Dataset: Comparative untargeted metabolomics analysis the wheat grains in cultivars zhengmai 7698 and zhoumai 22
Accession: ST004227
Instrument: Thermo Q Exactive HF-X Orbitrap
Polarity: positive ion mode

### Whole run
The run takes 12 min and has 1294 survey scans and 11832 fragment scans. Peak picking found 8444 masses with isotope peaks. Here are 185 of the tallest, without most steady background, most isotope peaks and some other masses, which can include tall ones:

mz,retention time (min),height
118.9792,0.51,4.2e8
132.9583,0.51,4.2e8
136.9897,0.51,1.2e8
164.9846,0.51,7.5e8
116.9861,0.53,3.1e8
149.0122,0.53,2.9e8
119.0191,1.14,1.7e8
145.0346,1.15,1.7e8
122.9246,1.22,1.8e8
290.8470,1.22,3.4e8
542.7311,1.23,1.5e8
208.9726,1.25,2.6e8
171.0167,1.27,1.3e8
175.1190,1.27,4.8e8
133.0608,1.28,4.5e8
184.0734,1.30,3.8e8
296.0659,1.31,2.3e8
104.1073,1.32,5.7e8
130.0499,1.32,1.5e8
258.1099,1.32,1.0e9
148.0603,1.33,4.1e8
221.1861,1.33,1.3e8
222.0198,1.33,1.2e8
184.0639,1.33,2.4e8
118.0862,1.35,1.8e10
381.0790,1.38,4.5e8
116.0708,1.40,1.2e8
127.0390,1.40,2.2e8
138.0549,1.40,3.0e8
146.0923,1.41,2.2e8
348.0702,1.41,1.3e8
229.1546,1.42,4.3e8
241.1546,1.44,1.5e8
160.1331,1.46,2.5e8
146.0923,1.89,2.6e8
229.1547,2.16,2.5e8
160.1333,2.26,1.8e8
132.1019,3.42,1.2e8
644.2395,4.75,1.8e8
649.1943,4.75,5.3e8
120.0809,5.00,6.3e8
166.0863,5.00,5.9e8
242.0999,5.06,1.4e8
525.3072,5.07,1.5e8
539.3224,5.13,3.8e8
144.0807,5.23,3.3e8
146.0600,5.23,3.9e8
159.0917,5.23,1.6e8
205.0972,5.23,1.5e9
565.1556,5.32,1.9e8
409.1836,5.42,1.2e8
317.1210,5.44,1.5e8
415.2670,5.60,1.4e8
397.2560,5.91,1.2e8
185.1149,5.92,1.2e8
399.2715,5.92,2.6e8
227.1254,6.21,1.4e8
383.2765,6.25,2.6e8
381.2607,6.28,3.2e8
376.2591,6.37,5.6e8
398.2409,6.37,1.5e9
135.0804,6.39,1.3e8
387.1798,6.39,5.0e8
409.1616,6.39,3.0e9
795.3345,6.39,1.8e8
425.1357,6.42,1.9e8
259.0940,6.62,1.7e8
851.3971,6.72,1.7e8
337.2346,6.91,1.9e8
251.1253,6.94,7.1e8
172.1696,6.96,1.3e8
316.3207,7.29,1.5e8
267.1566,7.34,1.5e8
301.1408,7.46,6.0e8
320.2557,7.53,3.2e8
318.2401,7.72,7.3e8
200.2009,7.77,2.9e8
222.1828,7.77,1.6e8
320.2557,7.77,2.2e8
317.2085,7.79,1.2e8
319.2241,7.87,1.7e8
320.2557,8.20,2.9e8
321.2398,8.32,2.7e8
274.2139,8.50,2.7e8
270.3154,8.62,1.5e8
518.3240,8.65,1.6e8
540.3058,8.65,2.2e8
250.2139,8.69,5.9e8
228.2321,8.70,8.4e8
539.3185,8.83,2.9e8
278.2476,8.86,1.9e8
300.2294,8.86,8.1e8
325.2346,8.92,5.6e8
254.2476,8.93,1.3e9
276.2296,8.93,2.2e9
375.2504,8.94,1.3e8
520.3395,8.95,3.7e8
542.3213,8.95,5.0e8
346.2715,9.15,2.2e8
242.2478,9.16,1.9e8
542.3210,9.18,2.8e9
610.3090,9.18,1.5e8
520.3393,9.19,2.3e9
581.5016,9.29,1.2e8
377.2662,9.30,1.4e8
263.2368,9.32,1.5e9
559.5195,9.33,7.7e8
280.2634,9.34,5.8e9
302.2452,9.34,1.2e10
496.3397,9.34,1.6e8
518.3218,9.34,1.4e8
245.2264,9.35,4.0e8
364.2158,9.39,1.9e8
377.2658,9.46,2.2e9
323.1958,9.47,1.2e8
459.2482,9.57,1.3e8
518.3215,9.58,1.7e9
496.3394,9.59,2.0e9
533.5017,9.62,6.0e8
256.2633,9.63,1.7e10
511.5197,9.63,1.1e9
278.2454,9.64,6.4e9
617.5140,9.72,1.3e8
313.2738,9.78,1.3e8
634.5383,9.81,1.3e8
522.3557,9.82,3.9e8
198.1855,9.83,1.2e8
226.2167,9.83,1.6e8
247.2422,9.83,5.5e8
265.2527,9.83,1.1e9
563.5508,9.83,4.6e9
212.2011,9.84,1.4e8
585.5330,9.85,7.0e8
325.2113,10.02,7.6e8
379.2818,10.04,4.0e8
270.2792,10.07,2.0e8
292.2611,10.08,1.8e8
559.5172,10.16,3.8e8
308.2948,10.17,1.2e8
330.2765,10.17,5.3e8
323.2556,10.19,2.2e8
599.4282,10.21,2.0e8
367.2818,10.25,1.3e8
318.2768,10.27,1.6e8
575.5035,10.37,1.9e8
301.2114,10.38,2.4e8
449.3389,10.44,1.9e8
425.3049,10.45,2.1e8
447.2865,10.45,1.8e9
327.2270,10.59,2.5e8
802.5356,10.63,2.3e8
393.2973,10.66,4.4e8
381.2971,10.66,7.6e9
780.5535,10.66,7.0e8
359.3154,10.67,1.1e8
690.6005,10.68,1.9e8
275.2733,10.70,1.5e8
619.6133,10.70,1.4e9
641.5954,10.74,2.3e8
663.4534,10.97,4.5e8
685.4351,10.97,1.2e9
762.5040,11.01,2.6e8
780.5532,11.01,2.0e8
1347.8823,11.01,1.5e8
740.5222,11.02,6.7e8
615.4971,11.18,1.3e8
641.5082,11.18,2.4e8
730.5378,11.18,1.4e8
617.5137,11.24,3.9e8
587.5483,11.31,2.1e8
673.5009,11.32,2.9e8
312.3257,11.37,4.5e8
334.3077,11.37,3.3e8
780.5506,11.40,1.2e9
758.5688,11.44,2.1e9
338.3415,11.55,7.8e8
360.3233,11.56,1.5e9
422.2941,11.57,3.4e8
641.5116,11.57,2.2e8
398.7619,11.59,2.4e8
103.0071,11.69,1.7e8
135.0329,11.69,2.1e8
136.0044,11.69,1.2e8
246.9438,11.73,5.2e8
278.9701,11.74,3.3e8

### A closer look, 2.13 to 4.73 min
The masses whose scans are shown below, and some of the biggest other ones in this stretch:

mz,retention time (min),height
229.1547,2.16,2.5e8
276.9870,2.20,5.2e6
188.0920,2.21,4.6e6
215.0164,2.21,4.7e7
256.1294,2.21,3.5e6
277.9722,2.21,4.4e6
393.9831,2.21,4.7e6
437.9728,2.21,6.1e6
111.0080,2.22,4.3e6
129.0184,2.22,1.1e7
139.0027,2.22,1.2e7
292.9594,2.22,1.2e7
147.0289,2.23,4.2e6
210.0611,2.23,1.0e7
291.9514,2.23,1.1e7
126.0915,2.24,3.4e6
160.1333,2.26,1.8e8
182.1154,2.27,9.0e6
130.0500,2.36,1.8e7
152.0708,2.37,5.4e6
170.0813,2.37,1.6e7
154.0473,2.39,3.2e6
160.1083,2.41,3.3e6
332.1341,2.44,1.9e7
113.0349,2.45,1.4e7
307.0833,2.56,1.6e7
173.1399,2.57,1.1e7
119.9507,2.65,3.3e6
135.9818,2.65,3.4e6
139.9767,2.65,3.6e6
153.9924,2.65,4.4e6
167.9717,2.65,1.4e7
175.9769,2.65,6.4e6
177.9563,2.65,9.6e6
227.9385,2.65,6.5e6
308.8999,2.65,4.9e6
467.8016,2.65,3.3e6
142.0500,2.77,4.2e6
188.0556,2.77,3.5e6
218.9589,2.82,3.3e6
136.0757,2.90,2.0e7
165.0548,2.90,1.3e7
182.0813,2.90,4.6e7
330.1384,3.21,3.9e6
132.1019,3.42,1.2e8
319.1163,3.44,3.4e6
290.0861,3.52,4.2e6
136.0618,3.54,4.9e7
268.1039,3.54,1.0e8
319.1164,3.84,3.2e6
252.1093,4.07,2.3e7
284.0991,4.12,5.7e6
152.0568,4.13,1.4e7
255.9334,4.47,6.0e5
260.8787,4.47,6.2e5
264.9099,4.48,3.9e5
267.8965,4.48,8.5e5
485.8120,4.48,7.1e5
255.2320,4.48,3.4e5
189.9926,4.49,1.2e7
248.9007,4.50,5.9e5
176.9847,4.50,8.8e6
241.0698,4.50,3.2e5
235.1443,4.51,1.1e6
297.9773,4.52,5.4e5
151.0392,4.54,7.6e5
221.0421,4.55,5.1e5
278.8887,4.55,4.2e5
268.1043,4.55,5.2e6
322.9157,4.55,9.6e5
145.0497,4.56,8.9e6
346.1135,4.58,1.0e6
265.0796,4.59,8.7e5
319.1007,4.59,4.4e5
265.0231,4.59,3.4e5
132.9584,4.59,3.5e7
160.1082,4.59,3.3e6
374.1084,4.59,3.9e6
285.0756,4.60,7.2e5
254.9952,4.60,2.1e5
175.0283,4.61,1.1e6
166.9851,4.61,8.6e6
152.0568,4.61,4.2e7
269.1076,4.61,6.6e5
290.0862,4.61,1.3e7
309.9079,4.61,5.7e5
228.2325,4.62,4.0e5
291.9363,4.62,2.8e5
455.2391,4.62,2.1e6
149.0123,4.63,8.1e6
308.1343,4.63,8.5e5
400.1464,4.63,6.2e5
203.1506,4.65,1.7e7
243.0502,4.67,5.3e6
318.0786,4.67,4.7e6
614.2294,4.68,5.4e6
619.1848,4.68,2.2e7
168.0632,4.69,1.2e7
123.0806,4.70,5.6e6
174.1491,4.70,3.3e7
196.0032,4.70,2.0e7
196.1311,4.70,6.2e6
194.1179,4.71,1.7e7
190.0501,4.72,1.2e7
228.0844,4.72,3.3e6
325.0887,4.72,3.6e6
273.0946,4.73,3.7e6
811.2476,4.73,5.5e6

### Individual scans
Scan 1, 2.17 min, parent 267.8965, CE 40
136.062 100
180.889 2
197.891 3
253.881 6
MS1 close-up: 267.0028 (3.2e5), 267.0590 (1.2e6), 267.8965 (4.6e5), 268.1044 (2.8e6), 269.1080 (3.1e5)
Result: Reads as inorganic or metal-containing ion. Estimated probability 0.80. The spectrum may be mixed.

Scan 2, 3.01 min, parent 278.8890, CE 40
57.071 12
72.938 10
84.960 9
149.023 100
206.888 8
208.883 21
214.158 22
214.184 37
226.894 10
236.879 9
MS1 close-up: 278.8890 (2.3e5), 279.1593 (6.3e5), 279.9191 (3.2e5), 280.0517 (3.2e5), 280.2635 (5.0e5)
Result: Reads as inorganic or metal-containing ion. Estimated probability 0.80. The spectrum may be mixed.

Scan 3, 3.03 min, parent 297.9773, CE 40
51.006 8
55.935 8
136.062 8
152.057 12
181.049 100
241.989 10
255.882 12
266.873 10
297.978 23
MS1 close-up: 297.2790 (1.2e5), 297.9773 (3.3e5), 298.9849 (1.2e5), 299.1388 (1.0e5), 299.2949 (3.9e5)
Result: Reads as inorganic or metal-containing ion. Estimated probability 0.80.

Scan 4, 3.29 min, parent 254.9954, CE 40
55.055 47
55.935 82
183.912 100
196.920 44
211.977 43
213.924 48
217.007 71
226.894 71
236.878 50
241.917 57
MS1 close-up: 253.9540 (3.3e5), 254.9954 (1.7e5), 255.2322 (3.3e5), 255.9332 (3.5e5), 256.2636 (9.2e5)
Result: Reads as inorganic or metal-containing ion. Estimated probability 0.65. The spectrum may be mixed.

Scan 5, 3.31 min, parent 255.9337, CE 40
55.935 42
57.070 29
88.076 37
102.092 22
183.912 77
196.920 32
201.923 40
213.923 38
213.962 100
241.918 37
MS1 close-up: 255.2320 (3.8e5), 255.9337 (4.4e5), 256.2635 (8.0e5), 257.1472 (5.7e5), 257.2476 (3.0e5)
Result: Reads as inorganic or metal-containing ion. Estimated probability 0.80. The spectrum may be mixed.

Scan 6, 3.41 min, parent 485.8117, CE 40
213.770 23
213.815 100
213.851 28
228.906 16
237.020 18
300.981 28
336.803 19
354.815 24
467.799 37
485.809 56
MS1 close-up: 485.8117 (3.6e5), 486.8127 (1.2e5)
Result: Reads as inorganic or metal-containing ion. Estimated probability 0.65.

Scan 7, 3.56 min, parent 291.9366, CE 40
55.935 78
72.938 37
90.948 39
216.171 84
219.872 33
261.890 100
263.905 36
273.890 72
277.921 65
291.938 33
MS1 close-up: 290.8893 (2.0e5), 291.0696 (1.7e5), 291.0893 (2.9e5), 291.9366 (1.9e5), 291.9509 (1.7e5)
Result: Reads as inorganic or metal-containing ion. Estimated probability 0.80. The spectrum may be mixed.

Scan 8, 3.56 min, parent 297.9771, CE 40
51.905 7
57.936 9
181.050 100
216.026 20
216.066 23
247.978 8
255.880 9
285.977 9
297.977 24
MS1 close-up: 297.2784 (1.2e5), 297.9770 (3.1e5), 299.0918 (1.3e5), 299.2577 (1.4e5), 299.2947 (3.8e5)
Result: Reads as inorganic or metal-containing ion. A better scan would help confirm this. Estimated probability 0.78.

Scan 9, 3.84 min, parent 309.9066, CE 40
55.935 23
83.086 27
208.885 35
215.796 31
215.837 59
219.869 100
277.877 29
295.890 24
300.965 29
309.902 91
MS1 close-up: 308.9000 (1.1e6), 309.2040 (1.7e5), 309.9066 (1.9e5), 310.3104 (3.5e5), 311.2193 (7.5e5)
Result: Reads as inorganic or metal-containing ion. Estimated probability 0.65. The spectrum may be mixed.

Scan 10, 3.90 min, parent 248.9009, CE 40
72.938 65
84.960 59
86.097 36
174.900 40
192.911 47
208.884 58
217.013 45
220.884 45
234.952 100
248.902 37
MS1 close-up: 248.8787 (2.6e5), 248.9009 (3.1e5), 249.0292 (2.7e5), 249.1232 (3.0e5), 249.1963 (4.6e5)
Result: Reads as inorganic or metal-containing ion. Estimated probability 0.80. The spectrum may be mixed.

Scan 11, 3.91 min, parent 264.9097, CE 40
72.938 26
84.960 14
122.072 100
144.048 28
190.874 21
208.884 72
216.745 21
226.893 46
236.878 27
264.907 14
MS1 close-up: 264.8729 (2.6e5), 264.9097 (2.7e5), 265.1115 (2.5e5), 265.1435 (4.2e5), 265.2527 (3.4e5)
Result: Unknown. The spectrum may be mixed.

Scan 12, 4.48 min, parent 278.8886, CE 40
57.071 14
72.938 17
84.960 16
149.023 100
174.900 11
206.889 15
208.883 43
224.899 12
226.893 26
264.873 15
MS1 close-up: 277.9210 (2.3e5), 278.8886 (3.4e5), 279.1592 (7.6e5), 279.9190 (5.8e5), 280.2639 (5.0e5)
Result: Reads as inorganic or metal-containing ion. Estimated probability 0.80. The spectrum may be mixed.

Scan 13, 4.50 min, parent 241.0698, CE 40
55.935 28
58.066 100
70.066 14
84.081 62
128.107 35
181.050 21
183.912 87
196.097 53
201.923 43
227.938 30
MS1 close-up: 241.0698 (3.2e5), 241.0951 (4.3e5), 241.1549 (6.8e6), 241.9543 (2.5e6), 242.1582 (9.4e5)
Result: By mass alone: 70.066 C4H8N+, 58.066 C3H8N+. The spectrum may be mixed.

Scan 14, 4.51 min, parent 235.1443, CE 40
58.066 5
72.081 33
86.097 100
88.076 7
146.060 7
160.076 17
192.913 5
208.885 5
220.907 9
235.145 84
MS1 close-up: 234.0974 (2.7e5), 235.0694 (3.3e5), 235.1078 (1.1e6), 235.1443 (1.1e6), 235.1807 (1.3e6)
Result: Ion formula probably C13H19N2O2+. Another ion of the same compound would help confirm this. Estimated probability 0.77. The spectrum may be mixed.
Fragment ions: m/z 58.066 C3H8N+ (C10H11NO2 lost); m/z 72.081 C4H10N+ (C9H9NO2 lost); m/z 86.097 C5H12N+ (C8H7NO2 lost); m/z 88.076 C4H10NO+ (C9H9NO lost); m/z 146.060 C9H8NO+ (C4H11NO lost); m/z 160.076 C10H10NO+ (C3H9NO lost); m/z 235.145 precursor

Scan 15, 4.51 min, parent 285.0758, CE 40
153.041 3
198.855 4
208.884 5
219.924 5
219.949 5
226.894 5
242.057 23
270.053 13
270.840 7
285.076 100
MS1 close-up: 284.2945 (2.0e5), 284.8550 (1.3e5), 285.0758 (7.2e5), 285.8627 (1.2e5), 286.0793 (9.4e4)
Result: Tentatively Genkwanin, COc1cc(O)c2c(=O)cc(-c3ccc(O)cc3)oc2c1 or a related isomer (C16H12O5, [M+H]+).

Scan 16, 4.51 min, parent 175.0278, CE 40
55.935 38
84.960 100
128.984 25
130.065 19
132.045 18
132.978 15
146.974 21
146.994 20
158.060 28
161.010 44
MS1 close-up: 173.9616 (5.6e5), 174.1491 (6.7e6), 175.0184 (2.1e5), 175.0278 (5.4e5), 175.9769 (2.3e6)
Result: Reads as inorganic or metal-containing ion. Estimated probability 0.80. The spectrum may be mixed.

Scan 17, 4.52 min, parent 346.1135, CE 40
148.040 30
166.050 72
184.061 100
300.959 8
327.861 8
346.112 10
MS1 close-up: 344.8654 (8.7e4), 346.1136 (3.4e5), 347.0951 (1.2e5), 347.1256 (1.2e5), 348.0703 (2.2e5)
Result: Ion C14H20NO9+, likely [M+H]+ of C14H19NO9; structure open. Estimated probability 0.99.
Fragment ions: m/z 148.040 C8H6NO2+ (C6H14O7 lost); m/z 166.050 C8H8NO3+ (C6H12O6 lost); m/z 184.061 C8H10NO4+ (C6H10O5 lost); m/z 346.112 precursor

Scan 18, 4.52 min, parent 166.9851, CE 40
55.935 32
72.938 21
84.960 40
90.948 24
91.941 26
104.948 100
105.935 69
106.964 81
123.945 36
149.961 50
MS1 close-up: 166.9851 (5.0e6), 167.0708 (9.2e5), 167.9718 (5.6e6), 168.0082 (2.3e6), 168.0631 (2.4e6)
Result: Reads as inorganic or metal-containing ion. Estimated probability 0.80.

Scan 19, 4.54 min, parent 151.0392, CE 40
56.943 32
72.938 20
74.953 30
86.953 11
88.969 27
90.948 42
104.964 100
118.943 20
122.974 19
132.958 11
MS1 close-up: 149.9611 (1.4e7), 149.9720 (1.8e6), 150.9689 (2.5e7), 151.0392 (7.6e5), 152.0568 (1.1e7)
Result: Reads as inorganic or metal-containing ion. Estimated probability 0.80. The spectrum may be mixed.

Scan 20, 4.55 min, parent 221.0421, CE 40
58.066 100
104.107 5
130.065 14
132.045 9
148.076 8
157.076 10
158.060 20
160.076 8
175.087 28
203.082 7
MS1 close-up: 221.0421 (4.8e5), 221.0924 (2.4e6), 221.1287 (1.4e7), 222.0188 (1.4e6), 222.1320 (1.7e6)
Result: Ion formula C9H10NaO5+; adduct and structure open. Another ion of the same compound would help confirm this. The spectrum may be mixed.

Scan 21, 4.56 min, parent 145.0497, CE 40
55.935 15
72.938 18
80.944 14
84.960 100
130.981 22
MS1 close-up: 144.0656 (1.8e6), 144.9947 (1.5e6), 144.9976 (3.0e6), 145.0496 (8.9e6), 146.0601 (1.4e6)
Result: Ion formula probably C6H9O4+. Possibly formed in the source. Some main peaks are unassigned, so the spectrum may be mixed.

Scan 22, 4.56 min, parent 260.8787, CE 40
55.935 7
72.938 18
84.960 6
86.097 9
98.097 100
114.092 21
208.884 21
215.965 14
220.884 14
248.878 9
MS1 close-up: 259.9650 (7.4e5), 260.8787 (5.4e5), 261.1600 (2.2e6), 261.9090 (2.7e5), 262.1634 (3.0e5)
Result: No annotation. The spectrum may be mixed.

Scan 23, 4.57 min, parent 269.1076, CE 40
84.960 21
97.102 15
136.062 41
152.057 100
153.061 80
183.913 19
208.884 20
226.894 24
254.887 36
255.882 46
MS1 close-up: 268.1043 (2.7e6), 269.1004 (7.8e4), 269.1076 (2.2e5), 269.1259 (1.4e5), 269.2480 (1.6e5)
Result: Ion formula C10H14N5O4+; adduct and structure open. What was isolated is the M+1 isotope of that ion. The spectrum may be mixed.

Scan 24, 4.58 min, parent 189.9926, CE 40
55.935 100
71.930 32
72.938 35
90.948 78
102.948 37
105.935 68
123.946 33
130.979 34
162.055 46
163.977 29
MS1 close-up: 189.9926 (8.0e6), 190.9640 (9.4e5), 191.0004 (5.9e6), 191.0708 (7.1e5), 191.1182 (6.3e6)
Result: Reads as inorganic or metal-containing ion. Estimated probability 0.80.

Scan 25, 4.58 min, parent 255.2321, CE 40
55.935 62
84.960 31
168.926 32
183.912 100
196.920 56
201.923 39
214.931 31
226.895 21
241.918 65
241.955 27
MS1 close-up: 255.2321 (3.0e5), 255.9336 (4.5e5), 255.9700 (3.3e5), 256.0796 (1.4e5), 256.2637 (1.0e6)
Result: Ion formula probably C16H31O2+. The call may need more than this one scan. Some main peaks are unassigned, so the spectrum may be mixed. The spectrum may be mixed.

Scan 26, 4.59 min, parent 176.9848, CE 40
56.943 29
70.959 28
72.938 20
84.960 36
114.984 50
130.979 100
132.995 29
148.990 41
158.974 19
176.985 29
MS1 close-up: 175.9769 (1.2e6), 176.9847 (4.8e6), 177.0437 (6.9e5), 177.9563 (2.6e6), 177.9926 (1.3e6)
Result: Reads as inorganic or metal-containing ion. Estimated probability 0.80.

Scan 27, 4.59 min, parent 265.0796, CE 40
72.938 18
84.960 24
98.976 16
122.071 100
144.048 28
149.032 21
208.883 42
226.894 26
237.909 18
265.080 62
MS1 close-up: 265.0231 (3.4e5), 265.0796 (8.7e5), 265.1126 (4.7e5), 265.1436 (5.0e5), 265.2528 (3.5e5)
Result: Ion formula C10H14N2NaO5+; adduct and structure open. A better scan would help confirm this. The spectrum may be mixed.

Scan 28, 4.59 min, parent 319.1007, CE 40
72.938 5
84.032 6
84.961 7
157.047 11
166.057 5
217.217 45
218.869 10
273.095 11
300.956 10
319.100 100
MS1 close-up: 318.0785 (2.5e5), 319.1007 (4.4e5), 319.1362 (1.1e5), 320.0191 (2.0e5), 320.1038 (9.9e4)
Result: Ion formula C11H20NaO9+; adduct and structure open. A better scan would help confirm this.

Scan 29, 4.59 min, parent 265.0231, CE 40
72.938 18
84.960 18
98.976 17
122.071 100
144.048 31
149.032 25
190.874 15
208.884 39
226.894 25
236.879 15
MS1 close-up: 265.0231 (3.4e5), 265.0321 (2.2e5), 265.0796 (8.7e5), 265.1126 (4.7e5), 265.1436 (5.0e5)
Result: Unassigned. The spectrum may be mixed.

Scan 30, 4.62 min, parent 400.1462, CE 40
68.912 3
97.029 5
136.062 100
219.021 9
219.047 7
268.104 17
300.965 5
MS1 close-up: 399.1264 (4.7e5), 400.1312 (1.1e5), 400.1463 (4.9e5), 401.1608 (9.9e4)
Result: Ion formula probably C15H22N5O8+. Estimated probability 0.83. Class: Purine nucleosides.
Candidates for C15H21N5O8 [M+H]+, with the chance of each: Nc1ncnc2c1ncn2C1OC(CO)C(O)C1OC1OC(CO)C(O)C1O 13%; Nc1ncnc2c1ncn2C1OC(COC2OCC(O)C(O)C2O)C(O)C1O 10%; Nc1ncnc2c1ncn2C1OC(COC2OC(CO)C(O)C2O)C(O)C1O 9%; Nc1ncnc2c1ncn2C1OC(CO)C(OC2OC(CO)C(O)C2O)C1O 7%; other 61%
Fragment ions: m/z 97.029 C5H5O2+; m/z 268.104 C10H14N5O4+ (C5H8O4 lost)

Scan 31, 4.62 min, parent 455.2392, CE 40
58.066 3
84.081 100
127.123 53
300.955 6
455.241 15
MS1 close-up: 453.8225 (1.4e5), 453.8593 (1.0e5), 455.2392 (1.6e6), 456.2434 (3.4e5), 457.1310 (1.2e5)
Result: Tentative formulas, best first: C22H35N2O8+ 0.76. If right, neutral C22H34N2O8, [M+H]+. If C22H35N2O8+: fragment formulas: 127.123 C7H15N2+, 84.081 C5H10N+.

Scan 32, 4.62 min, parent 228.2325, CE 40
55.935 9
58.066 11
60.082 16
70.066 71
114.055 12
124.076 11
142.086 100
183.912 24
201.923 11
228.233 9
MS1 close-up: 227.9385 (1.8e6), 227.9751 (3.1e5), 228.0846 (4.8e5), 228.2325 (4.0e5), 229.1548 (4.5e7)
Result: By mass alone: 70.066 C4H8N+, 60.082 C3H10N+, 58.066 C3H8N+. Commonly read as 70.066 (proline immonium), though other structures fit. The spectrum may be mixed.

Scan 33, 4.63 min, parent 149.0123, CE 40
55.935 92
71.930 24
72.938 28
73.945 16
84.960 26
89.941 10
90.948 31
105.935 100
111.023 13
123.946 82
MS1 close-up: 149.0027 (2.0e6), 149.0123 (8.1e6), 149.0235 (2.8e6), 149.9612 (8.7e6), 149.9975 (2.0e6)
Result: Reads as inorganic or metal-containing ion. Estimated probability 0.80. The spectrum may be mixed.

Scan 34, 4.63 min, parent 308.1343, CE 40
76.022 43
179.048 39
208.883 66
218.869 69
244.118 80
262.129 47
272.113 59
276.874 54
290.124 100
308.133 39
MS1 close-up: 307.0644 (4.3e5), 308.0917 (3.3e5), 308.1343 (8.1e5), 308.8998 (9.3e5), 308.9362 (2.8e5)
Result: Ion C12H22NO8+, likely [M+H]+ of C12H21NO8; structure open. Some main peaks are unassigned, so the spectrum may be mixed.

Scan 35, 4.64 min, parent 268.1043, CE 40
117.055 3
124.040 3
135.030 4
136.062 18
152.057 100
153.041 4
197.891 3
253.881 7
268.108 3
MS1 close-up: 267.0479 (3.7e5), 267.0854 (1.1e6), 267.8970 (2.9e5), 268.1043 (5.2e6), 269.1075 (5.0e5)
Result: Ion formula C10H14N5O4+; adduct and structure open. Estimated probability 0.96.
Fragment ions: m/z 136.062 C5H6N5+ (C5H8O4 lost); m/z 152.057 C5H6N5O+ (C5H8O3 lost); m/z 268.108 precursor

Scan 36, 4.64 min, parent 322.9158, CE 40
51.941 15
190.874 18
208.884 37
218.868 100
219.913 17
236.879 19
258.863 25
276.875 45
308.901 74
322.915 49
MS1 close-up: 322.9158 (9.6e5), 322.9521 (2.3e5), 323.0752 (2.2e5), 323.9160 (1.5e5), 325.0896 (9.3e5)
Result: Reads as inorganic or metal-containing ion. Estimated probability 0.80.

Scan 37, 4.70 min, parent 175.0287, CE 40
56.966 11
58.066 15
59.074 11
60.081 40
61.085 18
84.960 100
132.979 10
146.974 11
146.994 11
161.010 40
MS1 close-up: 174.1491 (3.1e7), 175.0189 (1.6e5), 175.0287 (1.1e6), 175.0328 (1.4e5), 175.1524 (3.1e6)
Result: Reads as inorganic or metal-containing ion. A better scan would help confirm this. Estimated probability 0.78. The spectrum may be mixed.

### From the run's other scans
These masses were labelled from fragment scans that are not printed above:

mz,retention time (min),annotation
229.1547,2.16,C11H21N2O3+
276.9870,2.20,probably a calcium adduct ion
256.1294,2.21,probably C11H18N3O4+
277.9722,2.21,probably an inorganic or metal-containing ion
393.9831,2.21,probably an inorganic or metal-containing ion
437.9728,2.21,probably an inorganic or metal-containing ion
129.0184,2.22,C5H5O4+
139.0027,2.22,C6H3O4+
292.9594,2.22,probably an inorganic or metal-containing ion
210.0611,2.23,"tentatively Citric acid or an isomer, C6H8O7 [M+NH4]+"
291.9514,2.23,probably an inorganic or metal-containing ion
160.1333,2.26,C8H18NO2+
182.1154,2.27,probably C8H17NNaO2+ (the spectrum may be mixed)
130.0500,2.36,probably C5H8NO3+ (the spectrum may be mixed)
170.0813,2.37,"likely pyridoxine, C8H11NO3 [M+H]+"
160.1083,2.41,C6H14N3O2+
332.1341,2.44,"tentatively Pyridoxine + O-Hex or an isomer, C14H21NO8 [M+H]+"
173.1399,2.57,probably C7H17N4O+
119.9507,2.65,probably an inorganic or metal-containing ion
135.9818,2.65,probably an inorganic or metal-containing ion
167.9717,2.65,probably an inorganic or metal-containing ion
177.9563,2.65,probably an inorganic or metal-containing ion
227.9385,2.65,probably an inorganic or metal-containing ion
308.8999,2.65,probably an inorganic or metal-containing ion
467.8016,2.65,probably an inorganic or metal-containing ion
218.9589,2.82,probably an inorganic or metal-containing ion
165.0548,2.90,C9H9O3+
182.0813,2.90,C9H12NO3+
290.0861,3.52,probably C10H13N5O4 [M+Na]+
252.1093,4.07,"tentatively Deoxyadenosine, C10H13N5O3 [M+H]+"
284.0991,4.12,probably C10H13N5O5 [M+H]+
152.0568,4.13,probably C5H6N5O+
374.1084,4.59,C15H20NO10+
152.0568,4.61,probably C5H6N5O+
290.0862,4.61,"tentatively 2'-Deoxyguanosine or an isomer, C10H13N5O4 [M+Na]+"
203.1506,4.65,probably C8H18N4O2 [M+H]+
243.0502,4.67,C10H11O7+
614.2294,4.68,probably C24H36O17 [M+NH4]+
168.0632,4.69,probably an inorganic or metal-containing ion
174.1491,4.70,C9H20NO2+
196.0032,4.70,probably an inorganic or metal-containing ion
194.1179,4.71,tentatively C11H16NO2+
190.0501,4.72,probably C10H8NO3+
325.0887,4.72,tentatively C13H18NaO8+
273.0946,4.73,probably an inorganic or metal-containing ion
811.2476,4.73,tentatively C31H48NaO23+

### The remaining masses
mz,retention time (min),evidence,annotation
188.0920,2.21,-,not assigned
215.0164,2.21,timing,probably [M+Na]+ of the molecule that gives 210.0611 (tentatively Citric acid or an isomer)
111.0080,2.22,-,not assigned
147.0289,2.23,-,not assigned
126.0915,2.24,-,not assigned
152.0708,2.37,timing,probably [M+H-H2O]+ of the molecule that gives 170.0813 (likely pyridoxine)
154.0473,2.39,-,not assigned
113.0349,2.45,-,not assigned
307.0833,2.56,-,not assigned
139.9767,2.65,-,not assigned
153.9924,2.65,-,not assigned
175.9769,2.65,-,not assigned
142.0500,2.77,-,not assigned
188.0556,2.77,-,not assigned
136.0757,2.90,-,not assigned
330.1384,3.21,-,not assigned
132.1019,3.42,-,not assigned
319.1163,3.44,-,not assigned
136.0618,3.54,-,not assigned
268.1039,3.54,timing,probably [M+H]+ of the molecule that gives 290.0861 (C10H13N5O4)
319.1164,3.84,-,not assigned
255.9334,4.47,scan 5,probably an inorganic or metal-containing ion
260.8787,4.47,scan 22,not assigned
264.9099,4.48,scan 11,not assigned
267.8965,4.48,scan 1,probably an inorganic or metal-containing ion
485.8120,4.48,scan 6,probably an inorganic or metal-containing ion
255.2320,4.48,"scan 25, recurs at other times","tentatively C16H31O2+ (the spectrum may be mixed) (perhaps background, or a peak's tail)"
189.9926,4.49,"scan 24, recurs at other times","probably an inorganic or metal-containing ion (perhaps background, or a peak's tail)"
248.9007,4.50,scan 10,probably an inorganic or metal-containing ion
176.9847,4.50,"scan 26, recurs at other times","probably an inorganic or metal-containing ion (perhaps background, or a peak's tail)"
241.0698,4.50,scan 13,not assigned
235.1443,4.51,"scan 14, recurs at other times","tentatively C13H19N2O2+ (the spectrum may be mixed) (perhaps background, or a peak's tail)"
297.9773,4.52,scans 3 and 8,probably an inorganic or metal-containing ion
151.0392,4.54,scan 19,probably an inorganic or metal-containing ion
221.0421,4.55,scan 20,probably C9H10NaO5+ (the spectrum may be mixed)
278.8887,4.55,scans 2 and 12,probably an inorganic or metal-containing ion
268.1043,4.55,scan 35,C10H14N5O4+
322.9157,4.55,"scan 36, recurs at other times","probably an inorganic or metal-containing ion (perhaps background, or a peak's tail)"
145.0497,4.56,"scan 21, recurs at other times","tentatively C6H9O4+ (the spectrum may be mixed) (perhaps background, or a peak's tail)"
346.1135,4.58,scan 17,probably C14H19NO9 [M+H]+
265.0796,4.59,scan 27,probably C10H14N2NaO5+ (the spectrum may be mixed)
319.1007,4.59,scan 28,probably C11H20NaO9+
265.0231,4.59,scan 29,not assigned
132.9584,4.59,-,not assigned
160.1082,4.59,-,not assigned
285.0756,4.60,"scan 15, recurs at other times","tentatively Genkwanin or an isomer, C16H12O5 [M+H]+ (perhaps background, or a peak's tail)"
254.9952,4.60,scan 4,probably an inorganic or metal-containing ion
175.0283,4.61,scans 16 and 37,probably an inorganic or metal-containing ion
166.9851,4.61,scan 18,probably an inorganic or metal-containing ion
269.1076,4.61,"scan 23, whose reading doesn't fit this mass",not assigned
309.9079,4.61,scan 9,probably an inorganic or metal-containing ion
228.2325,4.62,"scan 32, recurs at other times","not assigned (perhaps background, or a peak's tail)"
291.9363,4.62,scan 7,probably an inorganic or metal-containing ion
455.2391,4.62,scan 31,not assigned
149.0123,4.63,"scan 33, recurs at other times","probably an inorganic or metal-containing ion (perhaps background, or a peak's tail)"
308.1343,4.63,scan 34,probably C12H21NO8 [M+H]+ (the spectrum may be mixed)
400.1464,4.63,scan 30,tentatively C15H22N5O8+
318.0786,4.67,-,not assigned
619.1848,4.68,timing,probably [M+Na]+ of the molecule that gives 614.2294 (C24H36O17)
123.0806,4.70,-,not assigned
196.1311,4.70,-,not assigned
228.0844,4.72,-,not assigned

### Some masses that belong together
- At 2.23 min, 2 masses probably come from one molecule, tentatively Citric acid or an isomer (C6H8O7): 210.0611 [M+NH4]+ and 215.0164 [M+Na]+.
- At 2.37 min, 2 masses probably come from one molecule, likely pyridoxine (C8H11NO3): 170.0813 [M+H]+ and 152.0708 [M+H-H2O]+.
- At 3.52 min, 2 masses probably come from one molecule, C10H13N5O4: 290.0861 [M+Na]+ and 268.1039 [M+H]+.
- At 4.68 min, 2 masses probably come from one molecule, C24H36O17: 614.2294 [M+NH4]+ and 619.1848 [M+Na]+.